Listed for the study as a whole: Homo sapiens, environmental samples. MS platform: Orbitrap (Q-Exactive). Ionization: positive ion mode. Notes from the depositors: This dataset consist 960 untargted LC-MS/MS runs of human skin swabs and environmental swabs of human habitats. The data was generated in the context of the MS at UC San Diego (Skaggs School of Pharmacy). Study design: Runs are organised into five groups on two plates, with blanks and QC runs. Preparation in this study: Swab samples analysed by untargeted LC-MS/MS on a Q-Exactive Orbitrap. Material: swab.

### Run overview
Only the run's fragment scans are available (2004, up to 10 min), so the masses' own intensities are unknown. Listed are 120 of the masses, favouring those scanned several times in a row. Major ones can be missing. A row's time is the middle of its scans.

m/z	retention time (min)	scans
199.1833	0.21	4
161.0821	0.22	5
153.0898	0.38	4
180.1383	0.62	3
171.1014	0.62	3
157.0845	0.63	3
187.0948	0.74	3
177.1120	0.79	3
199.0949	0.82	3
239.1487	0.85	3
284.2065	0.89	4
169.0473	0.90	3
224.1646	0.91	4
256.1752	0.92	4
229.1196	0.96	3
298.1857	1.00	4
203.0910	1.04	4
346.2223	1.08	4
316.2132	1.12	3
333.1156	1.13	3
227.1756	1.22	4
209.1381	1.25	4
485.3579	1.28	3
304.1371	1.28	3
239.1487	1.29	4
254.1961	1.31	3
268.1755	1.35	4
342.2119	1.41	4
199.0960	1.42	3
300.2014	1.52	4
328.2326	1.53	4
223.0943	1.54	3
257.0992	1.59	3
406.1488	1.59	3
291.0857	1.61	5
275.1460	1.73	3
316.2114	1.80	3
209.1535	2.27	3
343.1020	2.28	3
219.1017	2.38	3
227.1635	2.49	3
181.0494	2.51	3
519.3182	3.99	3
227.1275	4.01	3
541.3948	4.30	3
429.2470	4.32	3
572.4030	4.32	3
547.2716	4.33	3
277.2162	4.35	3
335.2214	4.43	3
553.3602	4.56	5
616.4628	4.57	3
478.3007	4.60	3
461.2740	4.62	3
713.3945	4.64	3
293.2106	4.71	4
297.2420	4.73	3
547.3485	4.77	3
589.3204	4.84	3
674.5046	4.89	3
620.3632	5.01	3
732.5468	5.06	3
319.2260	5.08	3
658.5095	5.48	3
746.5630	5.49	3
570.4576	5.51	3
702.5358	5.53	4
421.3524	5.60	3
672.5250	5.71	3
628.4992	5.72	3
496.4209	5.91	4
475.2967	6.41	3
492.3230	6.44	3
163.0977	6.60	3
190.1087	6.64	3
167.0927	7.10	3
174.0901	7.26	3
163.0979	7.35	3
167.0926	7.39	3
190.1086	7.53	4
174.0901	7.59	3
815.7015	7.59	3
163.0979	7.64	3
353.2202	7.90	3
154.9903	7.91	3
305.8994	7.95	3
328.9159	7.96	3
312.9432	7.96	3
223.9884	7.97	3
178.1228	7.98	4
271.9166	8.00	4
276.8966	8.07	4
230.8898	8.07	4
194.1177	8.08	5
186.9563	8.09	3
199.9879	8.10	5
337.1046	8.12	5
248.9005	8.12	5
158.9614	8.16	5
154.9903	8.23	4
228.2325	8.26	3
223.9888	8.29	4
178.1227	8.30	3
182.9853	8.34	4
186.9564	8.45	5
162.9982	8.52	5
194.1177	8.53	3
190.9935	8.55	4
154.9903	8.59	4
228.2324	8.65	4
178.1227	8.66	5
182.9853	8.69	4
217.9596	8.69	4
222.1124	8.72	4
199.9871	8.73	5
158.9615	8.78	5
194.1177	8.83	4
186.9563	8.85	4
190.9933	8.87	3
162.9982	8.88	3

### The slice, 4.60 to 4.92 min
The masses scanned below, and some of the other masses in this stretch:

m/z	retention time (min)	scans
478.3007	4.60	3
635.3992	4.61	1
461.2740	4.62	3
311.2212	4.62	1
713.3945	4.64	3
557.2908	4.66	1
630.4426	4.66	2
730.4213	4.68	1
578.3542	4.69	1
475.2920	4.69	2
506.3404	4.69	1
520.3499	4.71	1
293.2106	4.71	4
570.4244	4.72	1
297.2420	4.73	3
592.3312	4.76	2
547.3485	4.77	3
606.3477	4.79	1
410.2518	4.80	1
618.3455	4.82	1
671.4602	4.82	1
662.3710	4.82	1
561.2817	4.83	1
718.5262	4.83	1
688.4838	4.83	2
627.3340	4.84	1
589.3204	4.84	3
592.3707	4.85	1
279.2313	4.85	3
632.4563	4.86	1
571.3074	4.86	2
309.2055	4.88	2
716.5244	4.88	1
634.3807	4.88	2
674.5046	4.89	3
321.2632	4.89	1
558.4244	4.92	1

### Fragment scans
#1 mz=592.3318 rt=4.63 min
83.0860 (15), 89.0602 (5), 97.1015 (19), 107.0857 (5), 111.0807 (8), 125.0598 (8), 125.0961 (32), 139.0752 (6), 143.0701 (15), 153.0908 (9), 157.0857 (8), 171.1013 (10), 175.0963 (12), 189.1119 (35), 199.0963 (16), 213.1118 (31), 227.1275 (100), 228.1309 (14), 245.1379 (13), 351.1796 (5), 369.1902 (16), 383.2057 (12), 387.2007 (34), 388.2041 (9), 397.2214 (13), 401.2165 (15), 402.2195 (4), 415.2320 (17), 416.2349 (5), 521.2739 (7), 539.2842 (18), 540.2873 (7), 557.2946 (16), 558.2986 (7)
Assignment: Best ion formula, uncertain: C28H50NO12+.
Peaks: m/z 83.0860 C6H11+; m/z 89.0602 C4H9O2+; m/z 97.1015 C7H13+; m/z 107.0857 C8H11+; m/z 111.0807 C7H11O+; m/z 125.0598 C7H9O2+; m/z 125.0961 C8H13O+; m/z 139.0752 C8H11O2+; m/z 143.0701 C7H11O3+; m/z 153.0908 C9H13O2+; m/z 157.0857 C8H13O3+; m/z 171.1013 C9H15O3+; m/z 175.0963 C8H15O4+; m/z 189.1119 C9H17O4+; m/z 199.0963 C10H15O4+; m/z 213.1118 C11H17O4+; m/z 227.1275 C12H19O4+; m/z 245.1379 C12H21O5+; m/z 369.1902 C19H29O7+; m/z 383.2057 C20H31O7+; m/z 387.2007 C19H31O8+; m/z 397.2214 C21H33O7+; m/z 401.2165 C20H33O8+; m/z 415.2320 C21H35O8+; m/z 521.2739 C28H41O9+; m/z 539.2842 C28H43O10+; m/z 557.2946 C28H45O11+

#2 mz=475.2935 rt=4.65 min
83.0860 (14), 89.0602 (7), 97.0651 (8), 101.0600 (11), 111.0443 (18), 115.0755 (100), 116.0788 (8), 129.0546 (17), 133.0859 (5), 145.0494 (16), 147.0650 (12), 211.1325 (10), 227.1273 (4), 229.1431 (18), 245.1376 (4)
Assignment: Fragments with one fitting formula: 115.0755 C6H11O2+, 111.0443 C6H7O2+, 101.0600 C5H9O2+, 97.0651 C6H9O+, 89.0602 C4H9O2+, 83.0860 C6H11+.

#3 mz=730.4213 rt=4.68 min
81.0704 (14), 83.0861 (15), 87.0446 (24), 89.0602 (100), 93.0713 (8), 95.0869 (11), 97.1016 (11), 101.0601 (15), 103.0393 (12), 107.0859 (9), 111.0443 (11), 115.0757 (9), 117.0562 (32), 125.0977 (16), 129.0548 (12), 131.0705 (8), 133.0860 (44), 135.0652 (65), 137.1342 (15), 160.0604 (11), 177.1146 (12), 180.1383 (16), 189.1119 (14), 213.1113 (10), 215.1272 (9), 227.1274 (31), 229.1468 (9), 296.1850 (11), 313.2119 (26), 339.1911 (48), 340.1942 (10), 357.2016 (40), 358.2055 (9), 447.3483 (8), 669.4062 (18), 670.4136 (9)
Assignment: Fragments with one fitting formula: 131.0705 C6H11O3+, 115.0757 C6H11O2+, 111.0443 C6H7O2+, 107.0859 C8H11+, 103.0393 C4H7O3+, 101.0601 C5H9O2+, 97.1016 C7H13+, 89.0602 C4H9O2+, 87.0446 C4H7O2+, 83.0861 C6H11+, 81.0704 C6H9+. Possible markers: 89.0602 (polyethylene glycol unit).

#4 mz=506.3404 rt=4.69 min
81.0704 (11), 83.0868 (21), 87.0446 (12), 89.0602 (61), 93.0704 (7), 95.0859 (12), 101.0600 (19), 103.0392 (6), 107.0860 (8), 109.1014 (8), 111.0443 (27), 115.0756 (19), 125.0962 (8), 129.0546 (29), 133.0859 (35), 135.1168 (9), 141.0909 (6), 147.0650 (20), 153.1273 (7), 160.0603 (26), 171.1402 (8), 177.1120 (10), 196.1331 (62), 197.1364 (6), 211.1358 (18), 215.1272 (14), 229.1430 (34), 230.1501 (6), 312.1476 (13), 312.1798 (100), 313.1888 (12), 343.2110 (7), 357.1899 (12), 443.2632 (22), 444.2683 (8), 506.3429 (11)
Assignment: Fragments with one fitting formula: 135.1168 C10H15+, 115.0756 C6H11O2+, 111.0443 C6H7O2+, 109.1014 C8H13+, 107.0860 C8H11+, 103.0392 C4H7O3+, 101.0600 C5H9O2+, 95.0859 C7H11+, 93.0704 C7H9+, 89.0602 C4H9O2+, 87.0446 C4H7O2+, 81.0704 C6H9+. Possible markers: 89.0602 (polyethylene glycol unit).

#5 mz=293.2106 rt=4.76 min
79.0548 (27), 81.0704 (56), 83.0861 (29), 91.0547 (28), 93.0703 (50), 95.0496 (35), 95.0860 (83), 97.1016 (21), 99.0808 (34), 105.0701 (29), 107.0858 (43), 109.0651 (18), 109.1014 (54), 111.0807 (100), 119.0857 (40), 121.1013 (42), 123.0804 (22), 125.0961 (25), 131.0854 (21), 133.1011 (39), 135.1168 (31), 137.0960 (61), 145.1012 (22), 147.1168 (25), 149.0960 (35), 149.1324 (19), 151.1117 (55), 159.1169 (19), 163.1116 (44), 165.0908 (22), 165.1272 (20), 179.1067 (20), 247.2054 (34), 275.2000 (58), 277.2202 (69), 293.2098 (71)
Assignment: Ion formula C18H29O3+; adduct and structure open.
Peaks: m/z 79.0548 C6H7+; m/z 81.0704 C6H9+; m/z 83.0861 C6H11+; m/z 91.0547 C7H7+; m/z 93.0703 C7H9+; m/z 95.0496 C6H7O+; m/z 95.0860 C7H11+; m/z 97.1016 C7H13+; m/z 99.0808 C6H11O+; m/z 105.0701 C8H9+; m/z 107.0858 C8H11+; m/z 109.0651 C7H9O+; m/z 109.1014 C8H13+; m/z 111.0807 C7H11O+; m/z 119.0857 C9H11+; m/z 121.1013 C9H13+; m/z 123.0804 C8H11O+; m/z 125.0961 C8H13O+; m/z 131.0854 C10H11+; m/z 135.1168 C10H15+; m/z 137.0960 C9H13O+; m/z 145.1012 C11H13+; m/z 147.1168 C11H15+; m/z 149.0960 C10H13O+; m/z 149.1324 C11H17+; m/z 151.1117 C10H15O+; m/z 159.1169 C12H15+; m/z 163.1116 C11H15O+; m/z 165.0908 C10H13O2+; m/z 165.1272 C11H17O+; m/z 179.1067 C11H15O2+; m/z 247.2054 C17H27O+; m/z 275.2000 C18H27O2+; m/z 293.2098 C18H29O3+ (precursor)

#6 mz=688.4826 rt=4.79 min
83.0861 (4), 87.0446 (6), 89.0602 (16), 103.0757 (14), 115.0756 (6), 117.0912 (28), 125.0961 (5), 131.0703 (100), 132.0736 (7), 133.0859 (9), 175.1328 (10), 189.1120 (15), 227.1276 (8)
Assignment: Likely formula C33H66O13 ([M+NH4]+, ion C33H70NO13+).
Possible structures for C33H66O13 [M+NH4]+ (probability): 0.12 CC(O)COC(C)COC(C)COC(C)COC(C)COC(C)COC(C)COC(C)COC(C)COC(C)COC(C)C(=O)O (in silico); 0.06 CC(O)COC(C)COC(C)COC(C)COC(C)COC(C)COC(C)COC(C)COC(C)COC(C)COCCC(=O)O; 0.82 something else
Peaks: m/z 83.0861 C6H11+; m/z 87.0446 C4H7O2+; m/z 89.0602 C4H9O2+; m/z 103.0757 C5H11O2+; m/z 115.0756 C6H11O2+; m/z 117.0912 C6H13O2+; m/z 125.0961 C8H13O+; m/z 131.0703 C6H11O3+; m/z 175.1328 C9H19O3+; m/z 189.1120 C9H17O4+; m/z 227.1276 C12H19O4+

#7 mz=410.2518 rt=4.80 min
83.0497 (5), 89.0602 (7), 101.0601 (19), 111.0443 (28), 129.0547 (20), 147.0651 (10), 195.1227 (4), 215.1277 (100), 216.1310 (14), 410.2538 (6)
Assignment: Likely formula C22H32O6 ([M+NH4]+, ion C22H36NO6+).
Peaks: m/z 83.0497 C5H7O+; m/z 101.0601 C5H9O2+; m/z 111.0443 C6H7O2+; m/z 129.0547 C6H9O3+; m/z 147.0651 C6H11O4+; m/z 195.1227 C8H19O5+; m/z 215.1277 C11H19O4+; m/z 410.2538 C22H36NO6+ (precursor)

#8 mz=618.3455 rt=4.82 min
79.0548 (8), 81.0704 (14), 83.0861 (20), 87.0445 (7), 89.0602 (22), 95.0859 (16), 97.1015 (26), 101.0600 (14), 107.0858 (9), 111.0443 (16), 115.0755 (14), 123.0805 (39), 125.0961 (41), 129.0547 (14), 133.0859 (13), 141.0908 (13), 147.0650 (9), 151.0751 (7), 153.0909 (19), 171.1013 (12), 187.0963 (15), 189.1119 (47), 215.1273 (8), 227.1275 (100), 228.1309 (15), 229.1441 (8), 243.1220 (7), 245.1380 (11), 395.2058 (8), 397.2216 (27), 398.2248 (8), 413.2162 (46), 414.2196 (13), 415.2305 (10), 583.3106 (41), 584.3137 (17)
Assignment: Neutral losses: H2O + NH3 to 583.3106. Fragments with one fitting formula: 115.0755 C6H11O2+, 111.0443 C6H7O2+, 107.0858 C8H11+, 101.0600 C5H9O2+, 97.1015 C7H13+, 95.0859 C7H11+, 89.0602 C4H9O2+, 87.0445 C4H7O2+, 83.0861 C6H11+, 81.0704 C6H9+, 79.0548 C6H7+. Possible markers: 89.0602 (polyethylene glycol unit). Formula candidates: C30H52NO12+, score 0.13.

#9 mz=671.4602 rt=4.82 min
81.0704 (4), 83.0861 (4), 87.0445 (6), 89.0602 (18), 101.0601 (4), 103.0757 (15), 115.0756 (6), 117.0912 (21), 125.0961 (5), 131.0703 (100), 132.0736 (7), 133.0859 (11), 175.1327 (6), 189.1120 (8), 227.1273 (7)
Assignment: Fragments with one fitting formula: 117.0912 C6H13O2+, 115.0756 C6H11O2+, 103.0757 C5H11O2+, 89.0602 C4H9O2+, 87.0445 C4H7O2+. Possible markers: 89.0602 (polyethylene glycol unit). Formula candidates: C32H68N2O10P+, score 0.09.

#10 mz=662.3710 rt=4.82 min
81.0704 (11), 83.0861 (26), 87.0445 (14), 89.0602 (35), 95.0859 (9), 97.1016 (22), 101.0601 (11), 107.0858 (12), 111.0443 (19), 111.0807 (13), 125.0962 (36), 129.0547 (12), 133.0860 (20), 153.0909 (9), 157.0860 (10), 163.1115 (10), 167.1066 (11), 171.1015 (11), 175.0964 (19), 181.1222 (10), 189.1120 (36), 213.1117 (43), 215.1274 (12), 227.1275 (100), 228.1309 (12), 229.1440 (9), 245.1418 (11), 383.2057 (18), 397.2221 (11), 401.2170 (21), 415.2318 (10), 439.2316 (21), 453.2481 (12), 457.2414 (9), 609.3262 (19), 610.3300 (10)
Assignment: Best ion formula, uncertain: C32H56NO13+. This scan alone may not settle the call.
Peaks: m/z 81.0704 C6H9+; m/z 83.0861 C6H11+; m/z 87.0445 C4H7O2+; m/z 89.0602 C4H9O2+; m/z 95.0859 C7H11+; m/z 97.1016 C7H13+; m/z 101.0601 C5H9O2+; m/z 107.0858 C8H11+; m/z 111.0443 C6H7O2+; m/z 111.0807 C7H11O+; m/z 125.0962 C8H13O+; m/z 129.0547 C6H9O3+; m/z 153.0909 C9H13O2+; m/z 157.0860 C8H13O3+; m/z 163.1115 C11H15O+; m/z 167.1066 C10H15O2+; m/z 171.1015 C9H15O3+; m/z 175.0964 C8H15O4+; m/z 181.1222 C11H17O2+; m/z 189.1120 C9H17O4+; m/z 213.1117 C11H17O4+; m/z 215.1274 C11H19O4+; m/z 227.1275 C12H19O4+; m/z 229.1440 C12H21O4+; m/z 245.1418 C15H19NO2+•; m/z 383.2057 C20H31O7+; m/z 397.2221 C21H33O7+; m/z 401.2170 C20H33O8+; m/z 415.2318 C21H35O8+; m/z 439.2316 C23H35O8+; m/z 453.2481 C24H37O8+; m/z 457.2414 C23H37O9+; m/z 609.3262 C32H49O11+

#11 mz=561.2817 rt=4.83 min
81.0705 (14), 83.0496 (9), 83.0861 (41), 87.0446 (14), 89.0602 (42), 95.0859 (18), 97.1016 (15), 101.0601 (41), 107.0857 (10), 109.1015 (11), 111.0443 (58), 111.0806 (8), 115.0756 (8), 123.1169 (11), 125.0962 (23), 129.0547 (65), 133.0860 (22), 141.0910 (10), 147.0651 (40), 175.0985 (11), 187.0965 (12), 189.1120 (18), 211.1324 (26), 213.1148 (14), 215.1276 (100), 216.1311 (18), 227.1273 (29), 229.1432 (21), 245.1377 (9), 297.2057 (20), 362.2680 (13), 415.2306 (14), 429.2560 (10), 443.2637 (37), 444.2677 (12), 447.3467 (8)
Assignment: Formula candidates: C27H46O10P+, score 0.65. Assuming C27H46O10P+: assigned product ions: 429.2560 C26H38O3P+, 297.2057 C17H29O4+, 245.1377 C12H21O5+, 229.1432 C12H21O4+, 227.1273 C12H19O4+, 215.1276 C11H19O4+, 211.1324 C12H19O3+, 189.1120 C9H17O4+, 187.0965 C9H15O4+, 147.0651 C6H11O4+, 141.0910 C8H13O2+, 129.0547 C6H9O3+, 125.0962 C8H13O+, 123.1169 C9H15+, 115.0756 C6H11O2+, 111.0806 C7H11O+, 111.0443 C6H7O2+, 109.1015 C8H13+, 107.0857 C8H11+, 101.0601 C5H9O2+, 97.1016 C7H13+, 95.0859 C7H11+, 89.0602 C4H9O2+, 87.0446 C4H7O2+, 83.0861 C6H11+, 83.0496 C5H7O+, 81.0705 C6H9+.

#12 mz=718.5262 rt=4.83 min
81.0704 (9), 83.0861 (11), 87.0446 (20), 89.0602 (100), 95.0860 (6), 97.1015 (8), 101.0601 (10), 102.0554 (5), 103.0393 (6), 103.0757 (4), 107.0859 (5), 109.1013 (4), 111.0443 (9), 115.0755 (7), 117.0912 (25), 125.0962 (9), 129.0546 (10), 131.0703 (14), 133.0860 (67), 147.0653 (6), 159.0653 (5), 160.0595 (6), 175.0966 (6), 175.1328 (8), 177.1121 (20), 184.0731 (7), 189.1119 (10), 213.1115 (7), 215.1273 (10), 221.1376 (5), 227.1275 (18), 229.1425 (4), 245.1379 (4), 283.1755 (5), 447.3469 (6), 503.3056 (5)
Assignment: Likely formula C35H72O13 ([M+NH4]+, ion C35H76NO13+). This scan alone may not settle the call.
Possible structures for C35H72O13 [M+NH4]+ (probability): 0.10 CC(O)COC(C)COC(C)COC(C)COC(C)COC(C)COC(C)COC(C)COC(C)COC(C)COC(C)COCCO (in silico); 0.04 CC(CO)OCC(C)OCC(C)OCC(C)OCC(C)OCC(C)OCC(C)OCC(C)OCC(C)OCC(C)OCC(C)OCCO (in silico); 0.86 something else
Peaks: m/z 81.0704 C6H9+; m/z 83.0861 C6H11+; m/z 87.0446 C4H7O2+; m/z 89.0602 C4H9O2+; m/z 95.0860 C7H11+; m/z 97.1015 C7H13+; m/z 101.0601 C5H9O2+; m/z 103.0393 C4H7O3+; m/z 103.0757 C5H11O2+; m/z 107.0859 C8H11+; m/z 109.1013 C8H13+; m/z 111.0443 C6H7O2+; m/z 115.0755 C6H11O2+; m/z 117.0912 C6H13O2+; m/z 125.0962 C8H13O+; m/z 129.0546 C6H9O3+; m/z 131.0703 C6H11O3+; m/z 147.0653 C6H11O4+; m/z 159.0653 C7H11O4+; m/z 175.0966 C8H15O4+; m/z 175.1328 C9H19O3+; m/z 189.1119 C9H17O4+; m/z 213.1115 C11H17O4+; m/z 215.1273 C11H19O4+; m/z 221.1376 C10H21O5+; m/z 227.1275 C12H19O4+; m/z 229.1425 C12H21O4+; m/z 245.1379 C12H21O5+; m/z 283.1755 C12H27O7+; m/z 503.3056 C22H47O12+

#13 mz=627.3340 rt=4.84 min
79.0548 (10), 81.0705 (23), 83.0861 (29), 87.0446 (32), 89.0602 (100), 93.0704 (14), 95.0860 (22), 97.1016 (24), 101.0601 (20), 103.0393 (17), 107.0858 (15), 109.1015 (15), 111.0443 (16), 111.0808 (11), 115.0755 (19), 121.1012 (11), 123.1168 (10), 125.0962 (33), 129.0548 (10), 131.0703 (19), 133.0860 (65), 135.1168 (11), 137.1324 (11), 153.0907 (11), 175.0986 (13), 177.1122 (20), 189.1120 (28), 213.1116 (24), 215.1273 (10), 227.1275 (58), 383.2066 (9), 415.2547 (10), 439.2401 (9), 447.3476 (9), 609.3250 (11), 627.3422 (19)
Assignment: Neutral losses: H2O to 609.3250. Fragments with one fitting formula: 137.1324 C10H17+, 135.1168 C10H15+, 129.0548 C6H9O3+, 123.1168 C9H15+, 121.1012 C9H13+, 115.0755 C6H11O2+, 111.0808 C7H11O+, 111.0443 C6H7O2+, 109.1015 C8H13+, 107.0858 C8H11+, 103.0393 C4H7O3+, 101.0601 C5H9O2+, 97.1016 C7H13+, 95.0860 C7H11+, 93.0704 C7H9+, 89.0602 C4H9O2+, 87.0446 C4H7O2+, 83.0861 C6H11+, 81.0705 C6H9+, 79.0548 C6H7+. Possible markers: 89.0602 (polyethylene glycol unit). Formula candidates: C32H51O12+, score 0.36; C27H51N2O14+, score 0.22.

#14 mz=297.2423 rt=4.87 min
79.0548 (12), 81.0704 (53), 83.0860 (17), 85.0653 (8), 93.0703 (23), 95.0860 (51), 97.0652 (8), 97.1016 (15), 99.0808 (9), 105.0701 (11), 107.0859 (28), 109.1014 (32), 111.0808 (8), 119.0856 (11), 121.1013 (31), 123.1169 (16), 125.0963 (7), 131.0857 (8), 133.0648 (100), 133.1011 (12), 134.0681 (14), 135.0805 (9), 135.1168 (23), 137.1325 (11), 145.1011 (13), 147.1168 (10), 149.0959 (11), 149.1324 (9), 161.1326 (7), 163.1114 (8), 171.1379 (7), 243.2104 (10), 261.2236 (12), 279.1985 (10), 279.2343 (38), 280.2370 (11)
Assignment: Ion formula C18H33O3+; adduct and structure open.
Peaks: m/z 79.0548 C6H7+; m/z 81.0704 C6H9+; m/z 83.0860 C6H11+; m/z 85.0653 C5H9O+; m/z 93.0703 C7H9+; m/z 95.0860 C7H11+; m/z 97.0652 C6H9O+; m/z 97.1016 C7H13+; m/z 99.0808 C6H11O+; m/z 105.0701 C8H9+; m/z 107.0859 C8H11+; m/z 109.1014 C8H13+; m/z 111.0808 C7H11O+; m/z 119.0856 C9H11+; m/z 121.1013 C9H13+; m/z 123.1169 C9H15+; m/z 125.0963 C8H13O+; m/z 131.0857 C10H11+; m/z 133.0648 C9H9O+; m/z 135.0805 C9H11O+; m/z 135.1168 C10H15+; m/z 137.1325 C10H17+; m/z 145.1011 C11H13+; m/z 147.1168 C11H15+; m/z 149.0959 C10H13O+; m/z 149.1324 C11H17+; m/z 161.1326 C12H17+; m/z 163.1114 C11H15O+; m/z 171.1379 C10H19O2+; m/z 243.2104 C18H27+

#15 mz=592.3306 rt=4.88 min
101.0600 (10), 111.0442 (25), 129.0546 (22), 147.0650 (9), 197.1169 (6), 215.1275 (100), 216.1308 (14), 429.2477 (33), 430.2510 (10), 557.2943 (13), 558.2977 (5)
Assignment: Likely formula C28H46O12 ([M+NH4]+, ion C28H50NO12+).
Possible structures for C28H46O12 [M+NH4]+ (probability): 0.22 CC(C)(COC(=O)CCCCC(=O)O)COC(=O)CCCCC(=O)OCC(C)(C)COC(=O)CCCCC(=O)O (in silico); 0.78 something else
Peaks: m/z 101.0600 C5H9O2+; m/z 111.0442 C6H7O2+; m/z 129.0546 C6H9O3+; m/z 147.0650 C6H11O4+; m/z 197.1169 C11H17O3+; m/z 215.1275 C11H19O4+; m/z 429.2477 C22H37O8+; m/z 557.2943 C28H45O11+

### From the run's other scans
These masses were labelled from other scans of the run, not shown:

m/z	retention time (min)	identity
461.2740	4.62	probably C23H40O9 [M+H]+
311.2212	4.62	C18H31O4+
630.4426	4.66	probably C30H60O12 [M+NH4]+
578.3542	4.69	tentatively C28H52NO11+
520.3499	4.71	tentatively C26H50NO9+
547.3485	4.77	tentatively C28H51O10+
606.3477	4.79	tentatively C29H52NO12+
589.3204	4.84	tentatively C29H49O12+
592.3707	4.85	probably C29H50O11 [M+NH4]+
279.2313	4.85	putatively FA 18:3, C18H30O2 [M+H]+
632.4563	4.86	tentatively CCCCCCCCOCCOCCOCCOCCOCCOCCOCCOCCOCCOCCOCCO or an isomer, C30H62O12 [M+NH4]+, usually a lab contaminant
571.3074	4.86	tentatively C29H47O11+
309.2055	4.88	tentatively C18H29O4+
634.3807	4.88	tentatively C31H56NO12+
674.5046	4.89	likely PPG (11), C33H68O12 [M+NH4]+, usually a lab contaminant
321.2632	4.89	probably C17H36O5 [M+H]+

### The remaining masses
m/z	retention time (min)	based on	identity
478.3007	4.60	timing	probably [M+NH4]+ of the molecule that gives 461.2740 (C23H40O9)
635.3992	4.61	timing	probably [M+Na]+ of the molecule that gives 630.4426 (C30H60O12)
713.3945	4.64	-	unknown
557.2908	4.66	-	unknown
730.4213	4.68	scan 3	unknown
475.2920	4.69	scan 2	unknown
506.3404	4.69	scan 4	unknown
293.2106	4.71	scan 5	C18H29O3+
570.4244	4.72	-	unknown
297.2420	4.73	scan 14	C18H33O3+
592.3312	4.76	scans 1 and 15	probably C28H46O12 [M+NH4]+
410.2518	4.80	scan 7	probably C22H32O6 [M+NH4]+
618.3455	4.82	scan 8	unknown
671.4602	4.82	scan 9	unknown
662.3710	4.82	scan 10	tentatively C32H56NO13+
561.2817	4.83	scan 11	unknown
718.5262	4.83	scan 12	probably C35H72O13 [M+NH4]+
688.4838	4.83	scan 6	probably C33H66O13 [M+NH4]+
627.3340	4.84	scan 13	unknown
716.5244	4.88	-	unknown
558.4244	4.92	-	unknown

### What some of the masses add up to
- At 4.62 min, 2 masses probably come from one molecule, C23H40O9: 461.2740 [M+H]+ and 478.3007 [M+NH4]+.
- At 4.66 min, 2 masses probably come from one molecule, C30H60O12: 630.4426 [M+NH4]+ and 635.3992 [M+Na]+.